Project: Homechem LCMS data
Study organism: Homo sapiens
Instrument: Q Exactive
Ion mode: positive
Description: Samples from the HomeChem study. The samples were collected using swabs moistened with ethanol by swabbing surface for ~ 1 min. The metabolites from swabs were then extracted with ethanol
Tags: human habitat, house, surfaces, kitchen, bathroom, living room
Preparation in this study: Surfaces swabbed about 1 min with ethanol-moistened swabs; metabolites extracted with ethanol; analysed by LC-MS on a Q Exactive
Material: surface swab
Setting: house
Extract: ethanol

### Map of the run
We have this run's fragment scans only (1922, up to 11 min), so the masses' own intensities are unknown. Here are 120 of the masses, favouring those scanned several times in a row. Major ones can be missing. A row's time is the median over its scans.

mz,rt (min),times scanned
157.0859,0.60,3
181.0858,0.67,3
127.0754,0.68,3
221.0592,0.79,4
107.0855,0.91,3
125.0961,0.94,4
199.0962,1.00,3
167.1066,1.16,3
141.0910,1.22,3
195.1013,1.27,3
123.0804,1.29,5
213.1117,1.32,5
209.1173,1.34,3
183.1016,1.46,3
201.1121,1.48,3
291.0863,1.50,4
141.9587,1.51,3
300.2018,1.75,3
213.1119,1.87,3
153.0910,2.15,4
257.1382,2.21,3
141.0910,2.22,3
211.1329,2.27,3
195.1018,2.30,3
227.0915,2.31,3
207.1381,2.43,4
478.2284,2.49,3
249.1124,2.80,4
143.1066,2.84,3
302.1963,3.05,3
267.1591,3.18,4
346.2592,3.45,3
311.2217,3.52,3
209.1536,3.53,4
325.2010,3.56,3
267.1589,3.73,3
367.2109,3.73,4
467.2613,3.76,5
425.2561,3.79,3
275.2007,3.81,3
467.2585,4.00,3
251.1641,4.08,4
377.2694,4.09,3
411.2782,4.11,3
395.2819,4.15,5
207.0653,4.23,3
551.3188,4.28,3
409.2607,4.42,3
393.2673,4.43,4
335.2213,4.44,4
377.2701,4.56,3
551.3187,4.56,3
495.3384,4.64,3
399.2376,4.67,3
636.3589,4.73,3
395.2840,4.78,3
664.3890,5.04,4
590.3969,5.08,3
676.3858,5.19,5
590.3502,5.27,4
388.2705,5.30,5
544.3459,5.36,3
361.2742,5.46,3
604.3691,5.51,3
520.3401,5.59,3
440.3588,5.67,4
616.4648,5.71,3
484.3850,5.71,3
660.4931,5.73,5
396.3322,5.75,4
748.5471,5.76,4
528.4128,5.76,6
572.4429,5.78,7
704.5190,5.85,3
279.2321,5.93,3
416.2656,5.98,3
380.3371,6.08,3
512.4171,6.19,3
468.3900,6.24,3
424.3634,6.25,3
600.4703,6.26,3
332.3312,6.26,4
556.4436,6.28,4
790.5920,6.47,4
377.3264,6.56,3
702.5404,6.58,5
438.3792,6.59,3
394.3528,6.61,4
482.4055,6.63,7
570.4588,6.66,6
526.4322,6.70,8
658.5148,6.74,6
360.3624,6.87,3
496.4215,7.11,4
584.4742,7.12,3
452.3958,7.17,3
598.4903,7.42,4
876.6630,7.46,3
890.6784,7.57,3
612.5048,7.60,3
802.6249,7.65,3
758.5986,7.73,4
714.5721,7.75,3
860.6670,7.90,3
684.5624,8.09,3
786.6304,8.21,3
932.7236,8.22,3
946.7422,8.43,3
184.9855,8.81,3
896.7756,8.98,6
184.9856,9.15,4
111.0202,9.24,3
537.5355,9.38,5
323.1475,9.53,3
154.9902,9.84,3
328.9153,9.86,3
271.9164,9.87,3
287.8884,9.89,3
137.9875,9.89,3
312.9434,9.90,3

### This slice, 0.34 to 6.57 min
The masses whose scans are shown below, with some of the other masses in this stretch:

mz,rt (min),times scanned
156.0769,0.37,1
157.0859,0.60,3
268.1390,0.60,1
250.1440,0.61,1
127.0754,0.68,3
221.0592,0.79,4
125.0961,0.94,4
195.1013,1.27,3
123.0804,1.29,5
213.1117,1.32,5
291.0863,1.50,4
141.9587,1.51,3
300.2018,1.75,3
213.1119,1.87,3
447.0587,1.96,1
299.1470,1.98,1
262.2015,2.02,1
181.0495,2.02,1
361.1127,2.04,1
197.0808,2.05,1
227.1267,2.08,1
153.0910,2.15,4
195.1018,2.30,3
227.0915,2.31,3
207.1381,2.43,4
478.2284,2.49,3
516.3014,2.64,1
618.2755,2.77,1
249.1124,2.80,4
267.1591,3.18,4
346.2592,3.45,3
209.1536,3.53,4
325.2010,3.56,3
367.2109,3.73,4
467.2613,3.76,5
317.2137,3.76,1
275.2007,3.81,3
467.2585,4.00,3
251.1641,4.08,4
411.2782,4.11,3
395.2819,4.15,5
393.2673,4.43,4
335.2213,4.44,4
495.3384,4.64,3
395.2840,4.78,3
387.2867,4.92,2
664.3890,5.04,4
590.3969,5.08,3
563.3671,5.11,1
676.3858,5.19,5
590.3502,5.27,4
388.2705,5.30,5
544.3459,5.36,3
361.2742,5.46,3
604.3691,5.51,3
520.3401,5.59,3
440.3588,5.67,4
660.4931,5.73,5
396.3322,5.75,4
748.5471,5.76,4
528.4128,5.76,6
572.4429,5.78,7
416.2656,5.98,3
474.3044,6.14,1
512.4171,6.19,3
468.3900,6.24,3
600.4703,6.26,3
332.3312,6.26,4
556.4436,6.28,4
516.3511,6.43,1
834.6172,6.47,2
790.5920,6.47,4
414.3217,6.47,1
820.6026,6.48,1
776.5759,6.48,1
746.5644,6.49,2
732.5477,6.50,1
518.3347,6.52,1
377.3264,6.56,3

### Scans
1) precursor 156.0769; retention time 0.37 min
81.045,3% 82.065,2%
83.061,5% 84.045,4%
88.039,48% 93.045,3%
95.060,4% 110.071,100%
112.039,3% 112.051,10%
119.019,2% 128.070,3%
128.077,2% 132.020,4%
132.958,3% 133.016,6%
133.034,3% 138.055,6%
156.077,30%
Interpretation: Ion C6H10N3O2+, likely [M+H]+ of C6H9N3O2; structure open. Likely class: Carboxylic acids and derivatives.
Possible structures for C6H9N3O2 [M+H]+ (probability):
- 0.24 3-(1-Pyrazolyl)-alanine, NC(Cn1cccn1)C(=O)O
- 0.08 histidine, NC(Cc1c[nH]cn1)C(=O)O
- 0.68 none of these
Peaks:
- 156.077 C6H10N3O2+ precursor
- 112.051 C4H6N3O+ (loss of C2H4O)
- 110.071 C5H8N3+ (loss of CH2O2)
- 88.039 C3H6NO2+ (loss of C3H4N2)
- 84.045 C4H6NO+ (loss of C2H4N2O)
- 83.061 C4H7N2+ (loss of C2H3NO2)

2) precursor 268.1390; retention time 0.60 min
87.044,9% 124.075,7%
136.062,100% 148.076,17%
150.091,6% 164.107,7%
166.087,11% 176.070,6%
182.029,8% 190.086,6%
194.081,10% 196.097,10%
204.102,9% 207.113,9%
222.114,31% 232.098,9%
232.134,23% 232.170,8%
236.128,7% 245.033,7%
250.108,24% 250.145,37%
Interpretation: Tentative composition C10H22NO7+. This ion alone may not settle the call.

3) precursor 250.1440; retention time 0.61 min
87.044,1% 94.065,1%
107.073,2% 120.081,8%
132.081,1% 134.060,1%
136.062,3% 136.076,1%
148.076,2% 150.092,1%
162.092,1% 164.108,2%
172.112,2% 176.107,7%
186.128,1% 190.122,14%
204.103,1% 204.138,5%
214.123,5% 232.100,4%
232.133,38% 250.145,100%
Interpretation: The ion is C14H20NO3+.
Peaks:
- 250.145 C14H20NO3+ precursor
- 232.133 C14H18NO2+ (loss of H2O)
- 214.123 C14H16NO+ (loss of 2 H2O)
- 204.138 C13H18NO+ (loss of CH2O2)
- 190.122 C12H16NO+ (loss of C2H4O2)
- 176.107 C11H14NO+ (loss of C3H6O2)
- 172.112 C12H14N+ (loss of C2H6O3)
- 164.108 C10H14NO+ (loss of C4H6O2)
- 148.076 C9H10NO+ (loss of C5H10O2)
- 120.081 C8H10N+ (loss of C6H10O3)

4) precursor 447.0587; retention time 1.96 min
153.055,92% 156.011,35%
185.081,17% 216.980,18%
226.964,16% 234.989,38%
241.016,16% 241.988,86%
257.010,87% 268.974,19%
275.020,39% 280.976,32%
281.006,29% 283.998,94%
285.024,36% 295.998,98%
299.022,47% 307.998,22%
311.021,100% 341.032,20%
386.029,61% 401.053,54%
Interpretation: Mass differences fit CH2O2 to 401.053. Small ions: 153.055 C8H9O3+.

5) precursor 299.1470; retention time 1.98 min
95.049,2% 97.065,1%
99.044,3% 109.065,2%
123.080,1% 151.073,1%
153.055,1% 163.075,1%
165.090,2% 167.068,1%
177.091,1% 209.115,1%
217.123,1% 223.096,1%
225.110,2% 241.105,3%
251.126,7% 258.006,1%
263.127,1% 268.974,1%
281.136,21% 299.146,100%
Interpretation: Ion C13H24NaO6+, likely [M+Na]+ of C13H24O6; structure open.
Peaks:
- 299.146 C13H24NaO6+ precursor
- 281.136 C13H22NaO5+ (loss of H2O)
- 251.126 C12H20NaO4+ (loss of CH4O2)
- 241.105 C10H18NaO5+ (loss of C3H6O)
- 225.110 C10H18NaO4+ (loss of C3H6O2)
- 209.115 C10H18NaO3+ (loss of C3H6O3)
- 177.091 C11H13O2+
- 163.075 C10H11O2+
- 153.055 C8H9O3+
- 151.073 C7H12NaO2+ (loss of C6H12O4)
- 123.080 C8H11O+
- 109.065 C7H9O+
- 99.044 C5H7O2+
- 97.065 C6H9O+
- 95.049 C6H7O+

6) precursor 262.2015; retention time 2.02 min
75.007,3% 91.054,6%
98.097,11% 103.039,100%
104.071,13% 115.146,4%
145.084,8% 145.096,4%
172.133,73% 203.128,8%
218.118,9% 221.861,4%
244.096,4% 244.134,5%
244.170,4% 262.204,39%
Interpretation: Tentative composition C13H28NO4+.
Possible structures for C13H28NO4 [M]+ (probability):
- 0.13 C[N+](C)(C)CC(O)CC(=O)OCCCCCCO (in silico)
- 0.87 none of these
Peaks:
- 262.204 C13H28NO4+ precursor
- 203.128 C10H19O4+ (loss of C3H9N)
- 172.133 C9H18NO2+ (loss of C4H10O2)
- 104.071 C4H10NO2+ (loss of C9H18O2)
- 103.039 C4H7O3+ (loss of C9H21NO)
- 98.097 C6H12N+ (loss of C7H16O4)
- 91.054 C7H7+

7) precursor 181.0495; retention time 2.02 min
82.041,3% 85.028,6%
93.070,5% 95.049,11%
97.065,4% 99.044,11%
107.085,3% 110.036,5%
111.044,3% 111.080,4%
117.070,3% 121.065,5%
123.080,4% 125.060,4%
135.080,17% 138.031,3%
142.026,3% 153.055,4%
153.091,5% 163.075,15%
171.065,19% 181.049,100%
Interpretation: The ion is C9H9O4+.

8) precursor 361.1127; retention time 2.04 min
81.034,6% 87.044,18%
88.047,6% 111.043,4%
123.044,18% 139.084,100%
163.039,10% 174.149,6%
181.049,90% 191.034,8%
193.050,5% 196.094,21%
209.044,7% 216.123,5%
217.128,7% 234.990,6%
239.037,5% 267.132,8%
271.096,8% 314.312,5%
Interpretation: Ion C15H21O10+, likely [M+H]+ of C15H20O10; structure open.
Peaks:
- 209.044 C10H9O5+ (loss of C5H12O5)
- 193.050 C10H9O4+ (loss of C5H12O6)
- 191.034 C10H7O4+
- 181.049 C9H9O4+ (loss of C6H12O6)
- 163.039 C9H7O3+ (loss of C6H14O7)
- 123.044 C7H7O2+
- 111.043 C6H7O2+
- 87.044 C4H7O2+
- 81.034 C5H5O+

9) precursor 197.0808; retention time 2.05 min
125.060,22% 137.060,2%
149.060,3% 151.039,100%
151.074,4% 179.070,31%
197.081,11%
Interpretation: Tentatively beta-Hydroxypropiovanillone, COc1cc(C(=O)CCO)ccc1O (C10H12O4, [M+H]+). Likely class: Organooxygen compounds.
Possible structures for C10H12O4 [M+H]+ (probability):
- 0.59 beta-Hydroxypropiovanillone, COc1cc(C(=O)CCO)ccc1O
- 0.03 3-hydroxy-1-(3-hydroxy-4-methoxyphenyl)propan-1-one, COc1ccc(C(=O)CCO)cc1O
- 0.38 none of these
Peaks:
- 197.081 C10H13O4+ precursor
- 179.070 C10H11O3+ (loss of H2O)
- 151.039 C8H7O3+ (loss of C2H6O)
- 125.060 C7H9O2+ (loss of C3H4O2)

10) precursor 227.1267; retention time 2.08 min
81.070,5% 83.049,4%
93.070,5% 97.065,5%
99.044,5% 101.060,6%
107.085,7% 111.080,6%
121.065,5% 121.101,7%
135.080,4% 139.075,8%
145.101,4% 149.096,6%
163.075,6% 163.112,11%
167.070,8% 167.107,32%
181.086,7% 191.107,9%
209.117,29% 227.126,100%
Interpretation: Mass differences fit H2O to 209.117, 2 H2O to 191.107, C2H6O to 181.086, C2H4O2 to 167.107. Small ions: 163.112 C11H15O+, 149.096 C10H13O+, 135.080 C9H11O+, 121.101 C9H13+, 121.065 C8H9O+, 111.080 C7H11O+, 107.085 C8H11+, 101.060 C5H9O2+, 99.044 C5H7O2+, 97.065 C6H9O+, 93.070 C7H9+, 83.049 C5H7O+, 81.070 C6H9+.

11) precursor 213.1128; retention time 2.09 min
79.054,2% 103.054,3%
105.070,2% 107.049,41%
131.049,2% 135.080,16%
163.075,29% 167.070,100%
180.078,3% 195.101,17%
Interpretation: Tentatively 4-(3-hydroxypropyl)-2,6-dimethoxyphenol, COc1cc(CCCO)cc(OC)c1O (C11H16O4, [M+H]+). Likely class: Phenols.
Possible structures for C11H16O4 [M+H]+ (probability):
- 0.69 4-(3-hydroxypropyl)-2,6-dimethoxyphenol, COc1cc(CCCO)cc(OC)c1O
- 0.31 none of these
Peaks:
- 195.101 C11H15O3+ (loss of H2O)
- 167.070 C9H11O3+ (loss of C2H6O)
- 163.075 C10H11O2+
- 135.080 C9H11O+ (loss of C2H6O3)
- 107.049 C7H7O+ (loss of C4H10O3)

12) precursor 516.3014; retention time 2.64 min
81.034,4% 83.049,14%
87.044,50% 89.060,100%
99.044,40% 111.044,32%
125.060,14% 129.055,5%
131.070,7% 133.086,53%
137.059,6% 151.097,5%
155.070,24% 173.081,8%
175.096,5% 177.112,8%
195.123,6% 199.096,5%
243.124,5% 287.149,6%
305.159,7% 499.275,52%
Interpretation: Tentative composition C22H46NO12+.
Possible structures for C22H42O12 [M+NH4]+ (probability):
- 0.28 OCCOCCOCCOCCOC1COC2C(OCCOCCOCCOCCO)COC12
- 0.06 O=C(CCCCC(=O)OCCOCCOCCOCCO)OCCOCCOCCOCCO
- 0.03 OCCOCCOCCOCCOCCOC1COC2C(OCCOCCOCCO)COC12 (in silico)
- 0.63 none of these
Peaks:
- 499.275 C22H43O12+ (loss of NH3)
- 243.124 C12H19O5+
- 199.096 C10H15O4+
- 195.123 C8H19O5+
- 177.112 C8H17O4+
- 175.096 C8H15O4+
- 173.081 C8H13O4+
- 155.070 C8H11O3+
- 151.097 C6H15O4+
- 137.059 C8H9O2+
- 133.086 C6H13O3+
- 131.070 C6H11O3+
- 129.055 C6H9O3+
- 125.060 C7H9O2+
- 111.044 C6H7O2+
- 99.044 C5H7O2+
- 89.060 C4H9O2+
- 87.044 C4H7O2+
- 83.049 C5H7O+
- 81.034 C5H5O+

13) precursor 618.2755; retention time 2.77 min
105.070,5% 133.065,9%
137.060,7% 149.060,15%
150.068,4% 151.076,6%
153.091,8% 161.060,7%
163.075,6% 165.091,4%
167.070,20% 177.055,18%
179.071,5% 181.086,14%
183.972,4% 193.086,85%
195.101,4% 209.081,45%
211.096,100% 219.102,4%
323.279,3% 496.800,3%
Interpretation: Ion C28H44NO14+, likely [M+NH4]+ of C28H40O14; structure open. Likely class: Lignan glycosides.
Possible structures for C28H40O14 [M+NH4]+ (probability):
- 0.06 COc1cc(C(OC2OC(CO)C(O)C(O)C2O)C(CO)Oc2c(OC)cc(CCCO)cc2OC)cc(OC)c1O (in silico)
- 0.04 COc1cc(CCCO)cc(OC)c1OC(CO)C(O)c1cc(OC)c(OC2OC(CO)C(O)C(O)C2O)c(OC)c1 (in silico)
- 0.03 COc1cc(C(O)C(COC2OC(CO)C(O)C(O)C2O)Oc2c(OC)cc(CCCO)cc2OC)cc(OC)c1O (in silico)
- 0.87 none of these
Peaks:
- 219.102 C13H15O3+
- 211.096 C11H15O4+
- 209.081 C11H13O4+
- 193.086 C11H13O3+
- 181.086 C10H13O3+
- 179.071 C10H11O3+
- 177.055 C10H9O3+
- 167.070 C9H11O3+
- 165.091 C10H13O2+
- 163.075 C10H11O2+
- 161.060 C10H9O2+
- 153.091 C9H13O2+
- 151.076 C9H11O2+
- 149.060 C9H9O2+
- 137.060 C8H9O2+
- 133.065 C9H9O+
- 105.070 C8H9+

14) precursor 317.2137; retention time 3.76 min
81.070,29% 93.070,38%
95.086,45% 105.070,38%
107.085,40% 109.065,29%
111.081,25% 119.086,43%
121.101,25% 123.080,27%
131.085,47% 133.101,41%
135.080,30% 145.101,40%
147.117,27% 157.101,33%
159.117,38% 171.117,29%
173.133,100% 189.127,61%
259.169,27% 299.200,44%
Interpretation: Formula candidates: C17H33O3S+, score 0.80. If C17H33O3S+: peaks explained: 173.133 C13H17+, 171.117 C13H15+, 159.117 C12H15+, 157.101 C12H13+, 147.117 C11H15+, 145.101 C11H13+, 135.080 C9H11O+, 133.101 C10H13+, 131.085 C10H11+, 123.080 C8H11O+, 121.101 C9H13+, 119.086 C9H11+, 111.081 C7H11O+, 109.065 C7H9O+, 107.085 C8H11+, 105.070 C8H9+, 95.086 C7H11+, 93.070 C7H9+, 81.070 C6H9+.

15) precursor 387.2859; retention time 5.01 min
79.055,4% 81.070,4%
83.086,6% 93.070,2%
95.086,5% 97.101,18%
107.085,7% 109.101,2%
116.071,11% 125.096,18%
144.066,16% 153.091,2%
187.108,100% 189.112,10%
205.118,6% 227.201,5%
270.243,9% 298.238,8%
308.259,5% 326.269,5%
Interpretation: Formula C20H38N2O5 ([M+H]+), rings plus double bonds: 3. No structure assigned.
Peaks:
- 326.269 C19H36NO3+ (loss of CH3NO2)
- 308.259 C19H34NO2+ (loss of CH5NO3)
- 298.238 C17H32NO3+ (loss of C3H7NO2)
- 270.243 C16H32NO2+ (loss of C4H7NO3)
- 227.201 C14H27O2+ (loss of C6H12N2O3)
- 205.118 C8H17N2O4+ (loss of C12H22O)
- 187.108 C8H15N2O3+
- 144.066 C6H10NO3+
- 125.096 C8H13O+
- 116.071 C5H10NO2+
- 107.085 C8H11+
- 97.101 C7H13+
- 95.086 C7H11+
- 83.086 C6H11+
- 81.070 C6H9+
- 79.055 C6H7+

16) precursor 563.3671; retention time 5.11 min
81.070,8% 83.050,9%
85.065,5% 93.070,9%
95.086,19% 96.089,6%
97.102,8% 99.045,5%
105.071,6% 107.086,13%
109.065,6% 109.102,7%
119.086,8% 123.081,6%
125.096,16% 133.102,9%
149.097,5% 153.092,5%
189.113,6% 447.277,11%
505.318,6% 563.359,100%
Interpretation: Small ions: 149.097 C10H13O+, 133.102 C10H13+, 125.096 C8H13O+, 123.081 C8H11O+, 119.086 C9H11+, 109.102 C8H13+, 109.065 C7H9O+, 107.086 C8H11+, 99.045 C5H7O2+, 97.102 C7H13+, 95.086 C7H11+, 93.070 C7H9+, 85.065 C5H9O+, 83.050 C5H7O+, 81.070 C6H9+.

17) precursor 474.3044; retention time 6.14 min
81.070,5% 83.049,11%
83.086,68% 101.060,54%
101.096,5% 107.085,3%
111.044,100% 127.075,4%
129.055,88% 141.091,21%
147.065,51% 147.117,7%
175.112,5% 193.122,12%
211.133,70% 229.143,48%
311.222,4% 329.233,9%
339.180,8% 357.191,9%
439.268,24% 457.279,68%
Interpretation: Ion C24H44NO8+, likely [M+NH4]+ of C24H40O8; structure open.
Possible structures for C24H40O8 [M+NH4]+ (probability):
- 0.21 O=C1CCCCC(=O)OCCCCCCOC(=O)CCCCC(=O)OCCCCCCO1 (in silico)
- 0.79 none of these
Peaks:
- 457.279 C24H41O8+ (loss of NH3)
- 439.268 C24H39O7+ (loss of H2O + NH3)
- 357.191 C18H29O7+ (loss of C6H15NO)
- 329.233 C18H33O5+ (loss of C6H11NO3)
- 311.222 C18H31O4+ (loss of C6H13NO4)
- 229.143 C12H21O4+
- 211.133 C12H19O3+
- 193.122 C12H17O2+
- 175.112 C12H15O+
- 147.117 C11H15+
- 147.065 C6H11O4+
- 141.091 C8H13O2+
- 129.055 C6H9O3+
- 127.075 C7H11O2+
- 111.044 C6H7O2+
- 101.096 C6H13O+
- 101.060 C5H9O2+
- 83.086 C6H11+
- 83.049 C5H7O+
- 81.070 C6H9+

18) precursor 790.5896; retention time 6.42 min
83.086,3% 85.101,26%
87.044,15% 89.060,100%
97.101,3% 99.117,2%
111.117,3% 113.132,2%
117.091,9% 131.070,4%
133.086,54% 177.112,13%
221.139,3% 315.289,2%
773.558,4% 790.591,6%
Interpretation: Ion C39H84NO14+, likely [M+NH4]+ of C39H80O14; structure open.
Possible structures for C39H80O14 [M+NH4]+ (probability):
- 0.45 CCCCCCCCCCCCCOCCOCCOCCOCCOCCOCCOCCOCCOCCOCCOCCOCCOCCO
- 0.05 CC(C)CCCCCCCCCCOCCOCCOCCOCCOCCOCCOCCOCCOCCOCCOCCOCCOCCO
- 0.50 none of these
Peaks:
- 790.591 C39H84NO14+ precursor
- 177.112 C8H17O4+
- 133.086 C6H13O3+
- 117.091 C6H13O2+
- 89.060 C4H9O2+
- 87.044 C4H7O2+
- 85.101 C6H13+

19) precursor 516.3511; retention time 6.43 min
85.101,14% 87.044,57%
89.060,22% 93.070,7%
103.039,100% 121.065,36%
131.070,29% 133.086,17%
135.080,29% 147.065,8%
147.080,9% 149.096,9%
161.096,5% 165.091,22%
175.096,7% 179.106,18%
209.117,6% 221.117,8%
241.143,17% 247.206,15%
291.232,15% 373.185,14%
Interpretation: [M+NH4]+ of C27H46O8; a weak lead is CCCCCCCCCc1ccc(OCCOCCOCCOCCOCCOCC(=O)O)cc1 or something close to it.
Possible structures for C27H46O8 [M+NH4]+ (probability):
- 0.42 CCCCCCCCCc1ccc(OCCOCCOCCOCCOCCOCC(=O)O)cc1
- 0.08 CCC(C)CCC(CC)c1ccc(OCCOCCOCCOCCOCCOCC(=O)O)cc1
- 0.50 none of these
Peaks:
- 373.185 C18H29O8+ (loss of C9H21N)
- 291.232 C19H31O2+
- 247.206 C17H27O+
- 241.143 C13H21O4+
- 221.117 C13H17O3+
- 209.117 C12H17O3+
- 179.106 C11H15O2+
- 175.096 C8H15O4+
- 165.091 C10H13O2+
- 161.096 C11H13O+
- 149.096 C10H13O+
- 147.080 C10H11O+
- 147.065 C6H11O4+
- 135.080 C9H11O+
- 131.070 C6H11O3+
- 121.065 C8H9O+
- 103.039 C4H7O3+
- 93.070 C7H9+
- 87.044 C4H7O2+
- 85.101 C6H13+

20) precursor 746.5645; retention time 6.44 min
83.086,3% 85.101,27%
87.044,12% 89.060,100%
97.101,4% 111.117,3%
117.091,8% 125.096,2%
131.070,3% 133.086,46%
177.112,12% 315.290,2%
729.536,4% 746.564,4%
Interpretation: [M+NH4]+ of C37H76O13; a weak lead is CCCCCCCCCCCCCOCCOCCOCCOCCOCCOCCOCCOCCOCCOCCOCCOCCO or something close to it.
Possible structures for C37H76O13 [M+NH4]+ (probability):
- 0.37 CCCCCCCCCCCCCOCCOCCOCCOCCOCCOCCOCCOCCOCCOCCOCCOCCO
- 0.04 CC(C)CCCCCCCCCCOCCOCCOCCOCCOCCOCCOCCOCCOCCOCCOCCOCCO
- 0.59 none of these
Peaks:
- 746.564 C37H80NO13+ precursor
- 177.112 C8H17O4+
- 133.086 C6H13O3+
- 117.091 C6H13O2+
- 89.060 C4H9O2+
- 87.044 C4H7O2+
- 85.101 C6H13+

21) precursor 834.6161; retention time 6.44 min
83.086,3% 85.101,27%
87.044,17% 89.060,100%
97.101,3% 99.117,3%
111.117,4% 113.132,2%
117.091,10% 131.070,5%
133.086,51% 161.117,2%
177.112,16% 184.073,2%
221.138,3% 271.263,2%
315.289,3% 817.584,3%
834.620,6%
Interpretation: [M+NH4]+ of C41H84O15; a weak lead is CCCCCCCCCCCCCOCCOCCOCCOCCOCCOCCOCCOCCOCCOCCOCCOCCOCCOCCO or something close to it. Likely class: Organooxygen compounds.
Possible structures for C41H84O15 [M+NH4]+ (probability):
- 0.37 CCCCCCCCCCCCCOCCOCCOCCOCCOCCOCCOCCOCCOCCOCCOCCOCCOCCOCCO
- 0.05 CC(C)CCCCCCCCCCOCCOCCOCCOCCOCCOCCOCCOCCOCCOCCOCCOCCOCCOCCO
- 0.58 none of these
Peaks:
- 834.620 C41H88NO15+ precursor
- 177.112 C8H17O4+
- 133.086 C6H13O3+
- 131.070 C6H11O3+
- 117.091 C6H13O2+
- 89.060 C4H9O2+
- 87.044 C4H7O2+
- 85.101 C6H13+

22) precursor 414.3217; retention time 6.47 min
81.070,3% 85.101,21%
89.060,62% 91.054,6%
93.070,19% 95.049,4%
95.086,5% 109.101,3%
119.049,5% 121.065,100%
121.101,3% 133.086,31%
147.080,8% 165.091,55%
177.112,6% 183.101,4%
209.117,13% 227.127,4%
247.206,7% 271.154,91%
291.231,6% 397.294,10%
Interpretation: Ion C23H44NO5+, likely [M+NH4]+ of C23H40O5; structure open.
Peaks:
- 397.294 C23H41O5+ (loss of NH3)
- 271.154 C14H23O5+ (loss of C9H21N)
- 209.117 C12H17O3+
- 183.101 C10H15O3+
- 165.091 C10H13O2+
- 147.080 C10H11O+
- 121.065 C8H9O+
- 119.049 C8H7O+
- 95.086 C7H11+
- 93.070 C7H9+
- 91.054 C7H7+
- 85.101 C6H13+

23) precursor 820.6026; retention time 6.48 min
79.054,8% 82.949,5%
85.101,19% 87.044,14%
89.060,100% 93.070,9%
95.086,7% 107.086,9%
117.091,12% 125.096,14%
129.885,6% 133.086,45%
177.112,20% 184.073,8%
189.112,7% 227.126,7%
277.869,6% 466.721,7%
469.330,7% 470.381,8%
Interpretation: [M+NH4]+ of C40H82O15; a weak lead is CCCCCCCCCCCCOCCOCCOCCOCCOCCOCCOCCOCCOCCOCCOCCOCCOCCOCCO or something close to it. Likely class: Organooxygen compounds.
Peaks:
- 189.112 C9H17O4+
- 177.112 C8H17O4+
- 133.086 C6H13O3+
- 125.096 C8H13O+
- 117.091 C6H13O2+
- 107.086 C8H11+
- 95.086 C7H11+
- 93.070 C7H9+
- 89.060 C4H9O2+
- 87.044 C4H7O2+
- 85.101 C6H13+
- 79.054 C6H7+

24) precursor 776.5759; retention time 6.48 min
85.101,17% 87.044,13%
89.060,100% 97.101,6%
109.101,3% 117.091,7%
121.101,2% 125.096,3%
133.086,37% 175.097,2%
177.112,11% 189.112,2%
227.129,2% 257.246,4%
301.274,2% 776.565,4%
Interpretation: Ion C38H82NO14+, likely [M+NH4]+ of C38H78O14; structure open. Likely class: Organooxygen compounds.
Peaks:
- 776.565 C38H82NO14+ precursor
- 177.112 C8H17O4+
- 133.086 C6H13O3+
- 117.091 C6H13O2+
- 97.101 C7H13+
- 89.060 C4H9O2+
- 87.044 C4H7O2+
- 85.101 C6H13+

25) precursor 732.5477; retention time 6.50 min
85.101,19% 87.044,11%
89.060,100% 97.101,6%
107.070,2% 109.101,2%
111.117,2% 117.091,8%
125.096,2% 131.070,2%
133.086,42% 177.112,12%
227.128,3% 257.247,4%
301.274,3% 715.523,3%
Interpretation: [M+NH4]+ of C36H74O13; a weak lead is CCCCCCCCCCCCOCCOCCOCCOCCOCCOCCOCCOCCOCCOCCOCCOCCO or something close to it. Likely class: Organooxygen compounds.
Peaks:
- 177.112 C8H17O4+
- 133.086 C6H13O3+
- 117.091 C6H13O2+
- 97.101 C7H13+
- 89.060 C4H9O2+
- 87.044 C4H7O2+
- 85.101 C6H13+

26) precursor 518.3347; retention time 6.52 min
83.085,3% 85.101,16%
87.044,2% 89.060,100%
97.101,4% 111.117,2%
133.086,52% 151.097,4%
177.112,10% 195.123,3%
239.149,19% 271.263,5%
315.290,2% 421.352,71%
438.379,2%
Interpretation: [M+NH4]+ of C23H48O9S; probably CCCCCCCCCCCCCOCCOCCOCCOCCOCCOS(=O)(=O)O or a near isomer. Likely class: Organic sulfuric acids and derivatives.
Peaks:
- 421.352 C23H49O6+ (loss of H3NO3S)
- 271.263 C17H35O2+
- 239.149 C10H23O6+
- 177.112 C8H17O4+
- 133.086 C6H13O3+
- 97.101 C7H13+
- 89.060 C4H9O2+
- 85.101 C6H13+

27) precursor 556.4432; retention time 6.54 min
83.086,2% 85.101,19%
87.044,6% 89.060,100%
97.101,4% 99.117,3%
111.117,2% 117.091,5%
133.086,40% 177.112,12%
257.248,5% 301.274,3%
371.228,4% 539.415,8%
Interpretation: [M+NH4]+ of C28H58O9; a weak lead is Octaethylene glycol monododecyl ether, CCCCCCCCCCCCOCCOCCOCCOCCOCCOCCOCCOCCO or something close to it.
Peaks:
- 539.415 C28H59O9+ (loss of NH3)
- 257.248 C16H33O2+
- 177.112 C8H17O4+
- 133.086 C6H13O3+
- 117.091 C6H13O2+
- 89.060 C4H9O2+
- 87.044 C4H7O2+
- 85.101 C6H13+

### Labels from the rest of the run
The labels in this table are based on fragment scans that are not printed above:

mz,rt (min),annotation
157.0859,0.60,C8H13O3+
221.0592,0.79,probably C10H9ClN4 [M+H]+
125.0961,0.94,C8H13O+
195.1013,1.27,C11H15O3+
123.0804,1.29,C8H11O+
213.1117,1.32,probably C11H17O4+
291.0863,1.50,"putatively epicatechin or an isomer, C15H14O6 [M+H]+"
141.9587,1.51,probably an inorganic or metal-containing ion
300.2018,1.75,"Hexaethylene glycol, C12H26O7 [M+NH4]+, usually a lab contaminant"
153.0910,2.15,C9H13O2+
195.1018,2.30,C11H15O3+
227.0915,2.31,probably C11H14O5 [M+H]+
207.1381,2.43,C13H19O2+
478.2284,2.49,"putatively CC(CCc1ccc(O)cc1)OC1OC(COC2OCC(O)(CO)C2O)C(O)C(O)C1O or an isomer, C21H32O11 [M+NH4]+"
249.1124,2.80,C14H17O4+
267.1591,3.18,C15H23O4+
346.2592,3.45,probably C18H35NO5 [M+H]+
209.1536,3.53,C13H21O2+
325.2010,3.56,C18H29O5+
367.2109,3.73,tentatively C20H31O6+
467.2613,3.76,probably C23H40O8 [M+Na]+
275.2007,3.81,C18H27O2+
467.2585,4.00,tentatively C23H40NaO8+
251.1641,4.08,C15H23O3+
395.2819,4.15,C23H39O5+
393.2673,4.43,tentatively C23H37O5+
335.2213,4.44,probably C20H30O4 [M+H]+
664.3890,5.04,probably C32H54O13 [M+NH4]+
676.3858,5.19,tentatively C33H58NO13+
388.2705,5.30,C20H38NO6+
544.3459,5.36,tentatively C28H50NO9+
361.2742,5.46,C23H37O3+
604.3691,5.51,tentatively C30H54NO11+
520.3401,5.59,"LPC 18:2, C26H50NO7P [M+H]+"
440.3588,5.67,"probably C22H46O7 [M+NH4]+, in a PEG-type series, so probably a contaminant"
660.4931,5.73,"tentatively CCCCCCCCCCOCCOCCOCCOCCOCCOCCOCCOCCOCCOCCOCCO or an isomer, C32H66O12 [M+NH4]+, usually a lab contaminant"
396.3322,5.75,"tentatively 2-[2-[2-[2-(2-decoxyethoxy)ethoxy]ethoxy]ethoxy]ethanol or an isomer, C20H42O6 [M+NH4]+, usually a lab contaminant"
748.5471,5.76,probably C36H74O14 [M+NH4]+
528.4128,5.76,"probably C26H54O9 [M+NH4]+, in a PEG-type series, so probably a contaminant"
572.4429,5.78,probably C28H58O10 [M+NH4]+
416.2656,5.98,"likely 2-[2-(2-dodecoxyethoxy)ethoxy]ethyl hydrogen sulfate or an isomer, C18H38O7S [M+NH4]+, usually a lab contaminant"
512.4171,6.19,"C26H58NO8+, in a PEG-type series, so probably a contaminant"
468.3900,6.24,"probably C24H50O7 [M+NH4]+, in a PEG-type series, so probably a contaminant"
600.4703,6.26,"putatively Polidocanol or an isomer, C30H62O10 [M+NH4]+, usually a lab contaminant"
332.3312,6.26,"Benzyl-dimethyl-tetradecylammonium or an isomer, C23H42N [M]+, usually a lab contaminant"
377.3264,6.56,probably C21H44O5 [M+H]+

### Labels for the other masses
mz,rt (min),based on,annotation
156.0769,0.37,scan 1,probably C6H9N3O2 [M+H]+
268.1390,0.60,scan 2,tentatively C10H22NO7+
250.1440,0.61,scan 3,C14H20NO3+
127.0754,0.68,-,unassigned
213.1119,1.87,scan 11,"tentatively 4-(3-hydroxypropyl)-2,6-dimethoxyphenol, C11H16O4 [M+H]+"
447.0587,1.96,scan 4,unassigned
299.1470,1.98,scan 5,probably C13H24O6 [M+Na]+
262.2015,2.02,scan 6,tentatively C13H28NO4+
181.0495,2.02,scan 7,probably C9H9O4+
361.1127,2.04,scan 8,probably C15H20O10 [M+H]+
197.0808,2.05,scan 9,"tentatively beta-Hydroxypropiovanillone, C10H12O4 [M+H]+"
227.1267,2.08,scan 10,unassigned
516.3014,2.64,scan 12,tentatively C22H46NO12+
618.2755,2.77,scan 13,probably C28H40O14 [M+NH4]+
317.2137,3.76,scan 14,unassigned
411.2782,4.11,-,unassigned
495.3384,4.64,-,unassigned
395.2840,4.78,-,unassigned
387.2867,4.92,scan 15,probably C20H38N2O5 [M+H]+
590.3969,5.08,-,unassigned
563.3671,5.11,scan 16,unassigned
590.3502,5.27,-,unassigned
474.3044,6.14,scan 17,probably C24H40O8 [M+NH4]+
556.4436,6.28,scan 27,"tentatively Octaethylene glycol monododecyl ether or an isomer, C28H58O9 [M+NH4]+, usually a lab contaminant"
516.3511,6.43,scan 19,"tentatively CCCCCCCCCc1ccc(OCCOCCOCCOCCOCCOCC(=O)O)cc1 or an isomer, C27H46O8 [M+NH4]+, usually a lab contaminant"
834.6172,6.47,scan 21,"tentatively CCCCCCCCCCCCCOCCOCCOCCOCCOCCOCCOCCOCCOCCOCCOCCOCCOCCOCCO or an isomer, C41H84O15 [M+NH4]+, usually a lab contaminant"
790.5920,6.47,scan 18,probably C39H80O14 [M+NH4]+
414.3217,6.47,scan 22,"probably C23H40O5 [M+NH4]+, in a PEG-type series, so probably a contaminant"
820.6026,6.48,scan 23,"tentatively CCCCCCCCCCCCOCCOCCOCCOCCOCCOCCOCCOCCOCCOCCOCCOCCOCCOCCO or an isomer, C40H82O15 [M+NH4]+, usually a lab contaminant"
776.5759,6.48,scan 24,"probably C38H78O14 [M+NH4]+, in a PEG-type series, so probably a contaminant"
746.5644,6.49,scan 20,"tentatively CCCCCCCCCCCCCOCCOCCOCCOCCOCCOCCOCCOCCOCCOCCOCCOCCO or an isomer, C37H76O13 [M+NH4]+, usually a lab contaminant"
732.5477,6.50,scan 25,"tentatively CCCCCCCCCCCCOCCOCCOCCOCCOCCOCCOCCOCCOCCOCCOCCOCCO or an isomer, C36H74O13 [M+NH4]+, usually a lab contaminant"
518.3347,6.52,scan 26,"likely CCCCCCCCCCCCCOCCOCCOCCOCCOCCOS(=O)(=O)O or an isomer, C23H48O9S [M+NH4]+, usually a lab contaminant"